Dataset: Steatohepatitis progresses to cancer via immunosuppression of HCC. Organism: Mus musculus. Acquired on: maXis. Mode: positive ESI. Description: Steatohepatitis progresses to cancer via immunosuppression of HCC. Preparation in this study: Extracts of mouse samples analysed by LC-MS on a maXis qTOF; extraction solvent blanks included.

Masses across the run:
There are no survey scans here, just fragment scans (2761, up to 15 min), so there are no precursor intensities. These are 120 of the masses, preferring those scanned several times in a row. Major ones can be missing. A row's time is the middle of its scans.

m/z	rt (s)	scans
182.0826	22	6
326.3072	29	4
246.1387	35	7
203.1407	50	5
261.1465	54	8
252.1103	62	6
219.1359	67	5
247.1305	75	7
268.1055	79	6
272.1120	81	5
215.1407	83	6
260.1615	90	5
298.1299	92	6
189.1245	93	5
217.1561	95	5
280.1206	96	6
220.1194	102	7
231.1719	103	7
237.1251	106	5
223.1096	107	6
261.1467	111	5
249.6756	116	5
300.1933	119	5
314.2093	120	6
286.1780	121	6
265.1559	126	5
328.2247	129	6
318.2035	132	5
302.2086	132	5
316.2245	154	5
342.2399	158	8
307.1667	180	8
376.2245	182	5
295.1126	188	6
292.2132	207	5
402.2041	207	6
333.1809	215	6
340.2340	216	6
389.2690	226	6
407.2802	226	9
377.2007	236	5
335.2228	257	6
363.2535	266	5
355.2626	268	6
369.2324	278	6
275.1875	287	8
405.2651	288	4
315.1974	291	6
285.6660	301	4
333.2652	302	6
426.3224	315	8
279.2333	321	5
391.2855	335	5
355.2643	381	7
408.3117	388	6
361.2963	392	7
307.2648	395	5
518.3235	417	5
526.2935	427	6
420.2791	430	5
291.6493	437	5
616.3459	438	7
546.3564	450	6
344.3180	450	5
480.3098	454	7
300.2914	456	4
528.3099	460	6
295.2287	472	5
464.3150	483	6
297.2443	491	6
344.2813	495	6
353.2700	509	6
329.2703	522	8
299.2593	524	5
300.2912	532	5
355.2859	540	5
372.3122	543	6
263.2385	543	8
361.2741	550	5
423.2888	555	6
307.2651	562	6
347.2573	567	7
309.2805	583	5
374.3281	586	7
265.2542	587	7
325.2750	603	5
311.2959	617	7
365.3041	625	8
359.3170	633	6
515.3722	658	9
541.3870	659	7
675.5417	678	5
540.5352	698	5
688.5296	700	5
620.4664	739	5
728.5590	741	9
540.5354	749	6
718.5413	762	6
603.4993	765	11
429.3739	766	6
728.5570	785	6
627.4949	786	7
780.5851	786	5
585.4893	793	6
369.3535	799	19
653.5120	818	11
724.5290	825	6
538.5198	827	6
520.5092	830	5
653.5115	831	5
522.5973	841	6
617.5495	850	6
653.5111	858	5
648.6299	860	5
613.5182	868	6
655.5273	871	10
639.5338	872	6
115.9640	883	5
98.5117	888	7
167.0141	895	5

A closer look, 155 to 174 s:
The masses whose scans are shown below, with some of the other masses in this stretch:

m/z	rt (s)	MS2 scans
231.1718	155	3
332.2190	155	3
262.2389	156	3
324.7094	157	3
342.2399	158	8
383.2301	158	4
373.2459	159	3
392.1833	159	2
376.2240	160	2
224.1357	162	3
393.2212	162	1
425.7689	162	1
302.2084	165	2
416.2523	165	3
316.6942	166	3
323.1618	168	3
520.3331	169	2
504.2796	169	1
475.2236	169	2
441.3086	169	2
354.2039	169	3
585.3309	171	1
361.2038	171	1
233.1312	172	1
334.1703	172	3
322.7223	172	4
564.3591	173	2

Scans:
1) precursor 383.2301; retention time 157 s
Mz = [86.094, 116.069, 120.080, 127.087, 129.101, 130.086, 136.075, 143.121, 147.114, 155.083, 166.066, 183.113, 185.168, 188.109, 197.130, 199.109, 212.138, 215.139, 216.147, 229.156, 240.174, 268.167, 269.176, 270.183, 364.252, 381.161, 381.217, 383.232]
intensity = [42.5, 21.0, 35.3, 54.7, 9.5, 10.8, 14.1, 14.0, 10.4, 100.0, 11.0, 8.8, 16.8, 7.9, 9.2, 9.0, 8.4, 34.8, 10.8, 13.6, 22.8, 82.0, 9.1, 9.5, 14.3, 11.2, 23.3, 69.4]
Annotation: Assigned ions: 268.167 C13H22N3O3+, 215.139 C10H19N2O3+, 155.083 C7H11N2O2+, 127.087 C6H11N2O+. C18H31N4O5+; most likely C18H30N4O5 as [M+H]+. No structure assigned. (p = 0.80)

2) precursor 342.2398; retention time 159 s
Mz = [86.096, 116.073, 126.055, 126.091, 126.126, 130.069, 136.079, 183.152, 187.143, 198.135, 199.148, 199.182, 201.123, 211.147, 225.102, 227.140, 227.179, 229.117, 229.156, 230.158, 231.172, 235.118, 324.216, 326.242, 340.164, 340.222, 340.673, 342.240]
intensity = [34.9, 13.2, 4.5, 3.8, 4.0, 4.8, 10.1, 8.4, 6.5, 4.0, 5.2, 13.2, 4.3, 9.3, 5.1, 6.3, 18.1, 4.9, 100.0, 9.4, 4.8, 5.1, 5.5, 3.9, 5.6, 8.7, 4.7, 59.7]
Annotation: C17H32N3O4+; most likely C17H31N3O4 as [M+H]+. No structure assigned. A better scan would help confirm this. (p = 0.88).
Candidates for C17H31N3O4 [M+H]+, with the chance of each:
- 31% diprotin A, CCC(C)C(N)C(=O)N1CCCC1C(=O)NC(C(=O)O)C(C)CC
- 4% Ile-Pro-Leu, CCC(C)C(N)C(=O)N1CCCC1C(=O)NC(CC(C)C)C(=O)O
- 4% Leu-Pro-Ile, CCC(C)C(NC(=O)C1CCCN1C(=O)C(N)CC(C)C)C(=O)O
- 61% other

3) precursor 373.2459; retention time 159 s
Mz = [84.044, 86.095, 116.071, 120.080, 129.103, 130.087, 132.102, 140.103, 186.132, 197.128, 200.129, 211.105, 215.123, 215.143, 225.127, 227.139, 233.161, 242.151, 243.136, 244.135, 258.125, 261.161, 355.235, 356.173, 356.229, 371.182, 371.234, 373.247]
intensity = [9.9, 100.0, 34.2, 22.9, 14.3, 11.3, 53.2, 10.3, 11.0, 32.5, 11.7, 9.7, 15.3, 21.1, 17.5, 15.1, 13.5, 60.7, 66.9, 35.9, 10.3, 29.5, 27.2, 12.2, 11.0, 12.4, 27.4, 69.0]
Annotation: Precursor loses H2O to 355.235. C17H33N4O5+; most likely C17H32N4O5 as [M+H]+. No structure assigned. (p = 0.94)

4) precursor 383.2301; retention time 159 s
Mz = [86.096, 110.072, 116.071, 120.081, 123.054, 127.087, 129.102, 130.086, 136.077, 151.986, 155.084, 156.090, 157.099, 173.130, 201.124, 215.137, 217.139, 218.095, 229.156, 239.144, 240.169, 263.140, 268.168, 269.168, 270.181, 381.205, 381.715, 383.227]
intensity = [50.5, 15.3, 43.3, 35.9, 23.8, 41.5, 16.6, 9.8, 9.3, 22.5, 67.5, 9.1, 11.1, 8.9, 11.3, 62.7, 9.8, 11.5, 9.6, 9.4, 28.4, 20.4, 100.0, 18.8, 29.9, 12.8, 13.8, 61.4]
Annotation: By mass alone: 120.081 C8H10N+, 116.071 C5H10NO2+, 86.096 C5H12N+.

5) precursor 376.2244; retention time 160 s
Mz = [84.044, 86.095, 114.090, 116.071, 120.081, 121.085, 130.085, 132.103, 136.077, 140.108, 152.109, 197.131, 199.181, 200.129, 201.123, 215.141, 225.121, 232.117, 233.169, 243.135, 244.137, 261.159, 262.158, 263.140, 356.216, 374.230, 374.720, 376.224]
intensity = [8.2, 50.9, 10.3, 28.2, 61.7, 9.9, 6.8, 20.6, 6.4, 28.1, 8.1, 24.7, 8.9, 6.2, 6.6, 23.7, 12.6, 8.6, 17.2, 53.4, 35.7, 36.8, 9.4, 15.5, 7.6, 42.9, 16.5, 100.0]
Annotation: Fragment formulas: 261.159 C15H21N2O2+, 243.135 C11H19N2O4+, 120.081 C8H10N+, 116.071 C5H10NO2+. Ion formula probably C20H30N3O4+. (p = 0.65).
Candidates for C20H29N3O4 [M+H]+, with the chance of each:
- 21% Leu-Phe-Pro, CC(C)CC(N)C(=O)NC(Cc1ccccc1)C(=O)N1CCCC1C(=O)O
- 20% Ile-Phe-Pro, CCC(C)C(N)C(=O)NC(Cc1ccccc1)C(=O)N1CCCC1C(=O)O
- 5% Phe-Leu-Pro, CC(C)CC(NC(=O)C(N)Cc1ccccc1)C(=O)N1CCCC1C(=O)O
- 5% Phe-Ile-Pro, CCC(C)C(NC(=O)C(N)Cc1ccccc1)C(=O)N1CCCC1C(=O)O
- 49% other

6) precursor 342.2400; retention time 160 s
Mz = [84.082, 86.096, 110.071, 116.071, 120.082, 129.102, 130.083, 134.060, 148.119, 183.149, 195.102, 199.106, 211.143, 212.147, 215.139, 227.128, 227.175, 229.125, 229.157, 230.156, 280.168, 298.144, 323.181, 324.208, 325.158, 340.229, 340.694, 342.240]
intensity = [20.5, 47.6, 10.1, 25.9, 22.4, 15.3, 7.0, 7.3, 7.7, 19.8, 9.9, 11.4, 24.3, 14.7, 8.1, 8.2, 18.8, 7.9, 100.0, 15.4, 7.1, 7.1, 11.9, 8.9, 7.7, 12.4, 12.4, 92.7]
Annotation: Fragment formulas: 229.157 C11H21N2O3+, 116.071 C5H10NO2+, 86.096 C5H12N+. Likely diprotin A, CCC(C)C(N)C(=O)N1CCCC1C(=O)NC(C(=O)O)C(C)CC or a close isomer (C17H31N3O4, [M+H]+). (p = 0.86). Likely class: Carboxylic acids and derivatives.
Candidates for C17H31N3O4 [M+H]+, with the chance of each:
- 30% diprotin A, CCC(C)C(N)C(=O)N1CCCC1C(=O)NC(C(=O)O)C(C)CC
- 6% Leu-Pro-Ile, CCC(C)C(NC(=O)C1CCCN1C(=O)C(N)CC(C)C)C(=O)O
- 4% Ile-Pro-Leu, CCC(C)C(N)C(=O)N1CCCC1C(=O)NC(CC(C)C)C(=O)O
- 3% Leu-Pro-Leu, CC(C)CC(N)C(=O)N1CCCC1C(=O)NC(CC(C)C)C(=O)O
- 57% other

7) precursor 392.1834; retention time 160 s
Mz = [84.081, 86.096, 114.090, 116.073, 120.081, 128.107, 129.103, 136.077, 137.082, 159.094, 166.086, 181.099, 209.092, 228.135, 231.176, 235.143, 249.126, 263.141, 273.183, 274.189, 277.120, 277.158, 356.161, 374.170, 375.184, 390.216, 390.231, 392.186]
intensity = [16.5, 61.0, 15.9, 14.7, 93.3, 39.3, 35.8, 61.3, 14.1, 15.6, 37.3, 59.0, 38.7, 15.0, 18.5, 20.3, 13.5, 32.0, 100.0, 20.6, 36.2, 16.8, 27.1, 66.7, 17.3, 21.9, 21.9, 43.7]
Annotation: Precursor loses 2 H2O to 356.161, C5H7NO3 to 263.141. Fragment formulas: 374.170 C19H24N3O5+, 136.077 C8H10NO+, 120.081 C8H10N+, 86.096 C5H12N+. Ion formula probably C19H26N3O6+. (p = 0.59)

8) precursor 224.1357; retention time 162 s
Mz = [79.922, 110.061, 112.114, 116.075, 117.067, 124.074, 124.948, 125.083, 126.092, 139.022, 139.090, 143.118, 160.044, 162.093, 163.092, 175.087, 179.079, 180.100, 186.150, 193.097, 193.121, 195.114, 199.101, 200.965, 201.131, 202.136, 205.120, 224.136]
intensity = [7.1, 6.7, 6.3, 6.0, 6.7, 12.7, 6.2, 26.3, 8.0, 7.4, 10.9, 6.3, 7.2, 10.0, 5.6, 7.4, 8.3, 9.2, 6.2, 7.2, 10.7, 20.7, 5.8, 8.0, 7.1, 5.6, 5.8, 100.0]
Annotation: Precursor loses C2H7N to 179.079.

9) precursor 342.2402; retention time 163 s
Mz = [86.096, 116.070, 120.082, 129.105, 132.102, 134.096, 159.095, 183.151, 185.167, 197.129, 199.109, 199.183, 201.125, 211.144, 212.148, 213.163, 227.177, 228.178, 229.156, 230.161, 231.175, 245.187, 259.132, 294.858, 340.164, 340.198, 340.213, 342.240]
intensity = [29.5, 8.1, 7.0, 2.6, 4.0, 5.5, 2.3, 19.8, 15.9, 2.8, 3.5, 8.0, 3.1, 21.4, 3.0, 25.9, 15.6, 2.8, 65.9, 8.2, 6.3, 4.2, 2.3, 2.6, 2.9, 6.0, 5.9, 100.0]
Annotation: Tentatively diprotin A, CCC(C)C(N)C(=O)N1CCCC1C(=O)NC(C(=O)O)C(C)CC or a related isomer (C17H31N3O4, [M+H]+). (p = 0.60). Likely class: Carboxylic acids and derivatives.
Candidates for C17H31N3O4 [M+H]+, with the chance of each:
- 15% diprotin A, CCC(C)C(N)C(=O)N1CCCC1C(=O)NC(C(=O)O)C(C)CC
- 85% other

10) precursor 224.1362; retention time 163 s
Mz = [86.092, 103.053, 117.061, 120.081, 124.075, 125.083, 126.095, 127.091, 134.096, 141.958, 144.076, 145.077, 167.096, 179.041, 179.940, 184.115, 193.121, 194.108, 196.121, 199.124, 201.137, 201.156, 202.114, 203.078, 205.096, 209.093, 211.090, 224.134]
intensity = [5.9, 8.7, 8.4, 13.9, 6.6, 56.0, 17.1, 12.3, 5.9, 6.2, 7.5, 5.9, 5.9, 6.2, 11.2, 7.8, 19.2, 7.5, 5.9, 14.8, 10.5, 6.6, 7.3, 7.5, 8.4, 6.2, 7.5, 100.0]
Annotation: By mass alone: 144.076 C5H10N3O2+.

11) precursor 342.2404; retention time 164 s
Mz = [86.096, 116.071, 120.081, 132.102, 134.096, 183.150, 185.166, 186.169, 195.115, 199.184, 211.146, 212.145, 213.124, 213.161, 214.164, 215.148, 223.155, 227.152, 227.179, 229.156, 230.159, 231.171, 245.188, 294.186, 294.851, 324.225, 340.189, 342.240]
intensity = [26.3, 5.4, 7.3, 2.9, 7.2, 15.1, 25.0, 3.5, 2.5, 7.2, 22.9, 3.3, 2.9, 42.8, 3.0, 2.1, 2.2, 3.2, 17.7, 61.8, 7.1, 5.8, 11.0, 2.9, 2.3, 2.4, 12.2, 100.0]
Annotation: Assigned product ions: 229.156 C11H21N2O3+, 213.161 C11H21N2O2+, 86.096 C5H12N+. Tentatively diprotin A, CCC(C)C(N)C(=O)N1CCCC1C(=O)NC(C(=O)O)C(C)CC or a related isomer (C17H31N3O4, [M+H]+). (p = 0.61). Likely class: Carboxylic acids and derivatives.
Candidates for C17H31N3O4 [M+H]+, with the chance of each:
- 15% diprotin A, CCC(C)C(N)C(=O)N1CCCC1C(=O)NC(C(=O)O)C(C)CC
- 85% other

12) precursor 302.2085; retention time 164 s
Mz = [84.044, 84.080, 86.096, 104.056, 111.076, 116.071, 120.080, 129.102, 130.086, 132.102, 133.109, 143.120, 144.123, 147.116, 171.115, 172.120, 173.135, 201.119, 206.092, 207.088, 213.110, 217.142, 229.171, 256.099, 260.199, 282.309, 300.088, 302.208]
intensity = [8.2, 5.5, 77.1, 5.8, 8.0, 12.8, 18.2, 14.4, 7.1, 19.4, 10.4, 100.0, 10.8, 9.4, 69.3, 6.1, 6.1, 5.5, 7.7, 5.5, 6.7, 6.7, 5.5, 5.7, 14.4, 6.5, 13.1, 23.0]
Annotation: Precursor loses C2H2O to 260.199. C14H28N3O4+; most likely C14H27N3O4 as [M+H]+. No structure assigned.

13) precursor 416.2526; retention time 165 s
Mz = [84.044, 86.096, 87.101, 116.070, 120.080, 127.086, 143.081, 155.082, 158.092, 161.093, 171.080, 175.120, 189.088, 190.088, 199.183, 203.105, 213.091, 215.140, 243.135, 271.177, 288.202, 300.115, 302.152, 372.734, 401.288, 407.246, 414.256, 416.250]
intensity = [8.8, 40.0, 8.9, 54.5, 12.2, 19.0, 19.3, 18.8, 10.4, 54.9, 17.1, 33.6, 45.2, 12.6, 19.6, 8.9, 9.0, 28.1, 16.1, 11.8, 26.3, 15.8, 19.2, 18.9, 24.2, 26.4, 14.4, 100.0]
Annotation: By mass alone: 116.070 C5H10NO2+, 86.096 C5H12N+.

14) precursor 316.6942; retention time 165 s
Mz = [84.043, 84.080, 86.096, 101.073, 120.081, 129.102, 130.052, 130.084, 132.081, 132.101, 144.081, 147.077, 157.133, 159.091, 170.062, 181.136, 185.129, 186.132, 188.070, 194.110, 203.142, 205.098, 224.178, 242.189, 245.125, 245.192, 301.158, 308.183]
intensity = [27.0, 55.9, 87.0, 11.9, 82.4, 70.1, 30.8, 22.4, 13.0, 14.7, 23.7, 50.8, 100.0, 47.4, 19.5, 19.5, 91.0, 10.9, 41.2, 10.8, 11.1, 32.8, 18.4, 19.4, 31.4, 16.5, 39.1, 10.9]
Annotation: By mass alone: 86.096 C5H12N+.

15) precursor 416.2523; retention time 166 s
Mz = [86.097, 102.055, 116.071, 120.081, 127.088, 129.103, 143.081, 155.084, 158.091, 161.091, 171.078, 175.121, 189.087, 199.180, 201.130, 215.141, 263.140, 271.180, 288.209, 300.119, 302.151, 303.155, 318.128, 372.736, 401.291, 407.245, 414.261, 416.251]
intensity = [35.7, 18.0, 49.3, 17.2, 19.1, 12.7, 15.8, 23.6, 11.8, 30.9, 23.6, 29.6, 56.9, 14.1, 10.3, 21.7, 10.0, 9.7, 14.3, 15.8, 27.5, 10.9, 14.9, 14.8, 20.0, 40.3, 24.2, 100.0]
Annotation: By mass alone: 127.088 C6H11N2O+, 120.081 C8H10N+, 116.071 C5H10NO2+, 102.055 C4H8NO2+, 86.097 C5H12N+.

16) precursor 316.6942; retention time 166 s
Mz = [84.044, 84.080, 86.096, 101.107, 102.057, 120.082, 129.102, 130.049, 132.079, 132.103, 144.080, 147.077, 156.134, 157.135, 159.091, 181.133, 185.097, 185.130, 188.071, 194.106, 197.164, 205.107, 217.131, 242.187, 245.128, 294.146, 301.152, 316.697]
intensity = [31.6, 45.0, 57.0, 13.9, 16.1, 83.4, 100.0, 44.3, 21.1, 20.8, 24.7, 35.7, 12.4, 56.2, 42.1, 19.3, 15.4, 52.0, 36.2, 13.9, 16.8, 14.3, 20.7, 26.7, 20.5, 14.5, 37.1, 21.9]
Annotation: By mass alone: 101.107 C5H13N2+, 86.096 C5H12N+, 84.080 C5H10N+.

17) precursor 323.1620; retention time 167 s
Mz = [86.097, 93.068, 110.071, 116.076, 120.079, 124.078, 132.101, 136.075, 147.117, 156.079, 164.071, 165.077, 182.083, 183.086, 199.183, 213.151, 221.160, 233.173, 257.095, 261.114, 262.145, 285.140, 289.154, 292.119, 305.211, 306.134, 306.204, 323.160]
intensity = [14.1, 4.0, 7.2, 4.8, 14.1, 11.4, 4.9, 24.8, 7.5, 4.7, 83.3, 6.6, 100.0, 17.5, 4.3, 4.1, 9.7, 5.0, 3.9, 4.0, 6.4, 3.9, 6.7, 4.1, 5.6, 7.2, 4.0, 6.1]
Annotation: Ion formula probably C16H23N2O5+. (p = 0.51)

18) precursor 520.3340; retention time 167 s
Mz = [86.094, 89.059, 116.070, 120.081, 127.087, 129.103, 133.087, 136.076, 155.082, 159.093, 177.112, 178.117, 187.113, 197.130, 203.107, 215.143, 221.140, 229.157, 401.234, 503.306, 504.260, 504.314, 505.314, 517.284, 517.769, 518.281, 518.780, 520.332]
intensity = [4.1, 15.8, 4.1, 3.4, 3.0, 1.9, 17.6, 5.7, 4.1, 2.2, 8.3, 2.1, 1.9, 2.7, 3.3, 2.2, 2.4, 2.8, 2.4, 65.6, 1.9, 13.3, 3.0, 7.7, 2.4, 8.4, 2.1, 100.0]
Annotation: Precursor loses NH3 to 503.306. Assigned ions: 503.306 C22H47O12+, 203.107 C13H15O2+, 177.112 C8H17O4+, 133.087 C6H13O3+, 89.059 C4H9O2+. [M+NH4]+ of C22H46O12, probably undecaethylene glycol, OCCOCCOCCOCCOCCOCCOCCOCCOCCOCCOCCO. (p = 0.80). Likely class: Organooxygen compounds.
Candidates for C22H46O12 [M+NH4]+, with the chance of each:
- 80% undecaethylene glycol, OCCOCCOCCOCCOCCOCCOCCOCCOCCOCCOCCO
- 20% other

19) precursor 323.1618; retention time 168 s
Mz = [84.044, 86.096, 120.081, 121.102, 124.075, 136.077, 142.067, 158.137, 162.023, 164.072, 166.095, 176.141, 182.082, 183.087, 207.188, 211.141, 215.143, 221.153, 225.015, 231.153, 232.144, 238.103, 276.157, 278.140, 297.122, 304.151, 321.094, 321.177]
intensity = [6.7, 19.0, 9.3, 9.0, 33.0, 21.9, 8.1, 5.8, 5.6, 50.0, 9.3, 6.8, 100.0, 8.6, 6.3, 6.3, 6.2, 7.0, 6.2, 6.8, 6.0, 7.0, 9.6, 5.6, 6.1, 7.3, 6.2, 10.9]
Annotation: Ion formula probably C16H23N2O5+. (p = 0.60)

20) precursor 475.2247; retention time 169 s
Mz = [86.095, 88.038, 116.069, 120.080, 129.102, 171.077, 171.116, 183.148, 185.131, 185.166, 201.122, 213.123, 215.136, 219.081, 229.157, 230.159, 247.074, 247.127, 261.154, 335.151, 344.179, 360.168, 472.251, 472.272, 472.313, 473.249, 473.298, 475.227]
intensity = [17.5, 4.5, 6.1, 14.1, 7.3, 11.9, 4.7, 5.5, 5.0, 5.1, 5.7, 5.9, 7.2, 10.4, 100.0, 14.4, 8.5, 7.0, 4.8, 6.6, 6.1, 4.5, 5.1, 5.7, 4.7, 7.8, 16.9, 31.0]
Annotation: C20H35N4O7S+; most likely C20H34N4O7S as [M+H]+. No structure assigned. (p = 0.76).
Candidates for C20H34N4O7S [M+H]+, with the chance of each:
- 9% CCC(C)C(NC(=O)C1CCCN1C(=O)C(CCSC)NC(=O)C(N)CC(=O)O)C(=O)O (in silico)
- 4% CSCCC(NC(=O)C(N)CC(=O)O)C(=O)N1CCCC1C(=O)NC(CC(C)C)C(=O)O (in silico)
- 87% other

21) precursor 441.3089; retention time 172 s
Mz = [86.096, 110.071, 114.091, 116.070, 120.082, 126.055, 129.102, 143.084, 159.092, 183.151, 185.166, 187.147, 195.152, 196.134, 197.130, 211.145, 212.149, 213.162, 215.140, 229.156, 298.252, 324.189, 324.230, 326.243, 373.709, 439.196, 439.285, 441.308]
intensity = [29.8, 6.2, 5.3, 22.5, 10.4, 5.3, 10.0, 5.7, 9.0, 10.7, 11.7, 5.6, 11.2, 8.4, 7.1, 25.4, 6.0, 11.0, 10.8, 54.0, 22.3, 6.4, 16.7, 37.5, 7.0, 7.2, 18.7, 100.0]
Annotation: C22H41N4O5+; most likely C22H40N4O5 as [M+H]+. No structure assigned. (p = 0.90)

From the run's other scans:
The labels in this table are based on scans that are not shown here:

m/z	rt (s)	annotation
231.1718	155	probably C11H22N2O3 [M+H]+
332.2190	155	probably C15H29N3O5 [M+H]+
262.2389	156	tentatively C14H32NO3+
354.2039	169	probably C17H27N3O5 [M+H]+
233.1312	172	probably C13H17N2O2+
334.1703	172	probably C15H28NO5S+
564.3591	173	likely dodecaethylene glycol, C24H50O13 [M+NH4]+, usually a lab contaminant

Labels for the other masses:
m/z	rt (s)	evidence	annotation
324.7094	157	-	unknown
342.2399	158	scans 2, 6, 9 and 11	likely diprotin A or an isomer, C17H31N3O4 [M+H]+
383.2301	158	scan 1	probably C18H30N4O5 [M+H]+
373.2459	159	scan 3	probably C17H32N4O5 [M+H]+
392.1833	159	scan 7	tentatively C19H26N3O6+
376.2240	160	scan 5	tentatively C20H30N3O4+
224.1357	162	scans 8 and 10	unknown
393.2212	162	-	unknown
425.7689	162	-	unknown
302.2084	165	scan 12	probably C14H27N3O4 [M+H]+
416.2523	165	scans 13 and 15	unknown
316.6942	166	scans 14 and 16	unknown
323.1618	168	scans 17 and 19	tentatively C16H23N2O5+
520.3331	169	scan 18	likely undecaethylene glycol, C22H46O12 [M+NH4]+, usually a lab contaminant
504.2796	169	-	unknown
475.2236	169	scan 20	probably C20H34N4O7S [M+H]+
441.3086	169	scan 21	probably C22H40N4O5 [M+H]+
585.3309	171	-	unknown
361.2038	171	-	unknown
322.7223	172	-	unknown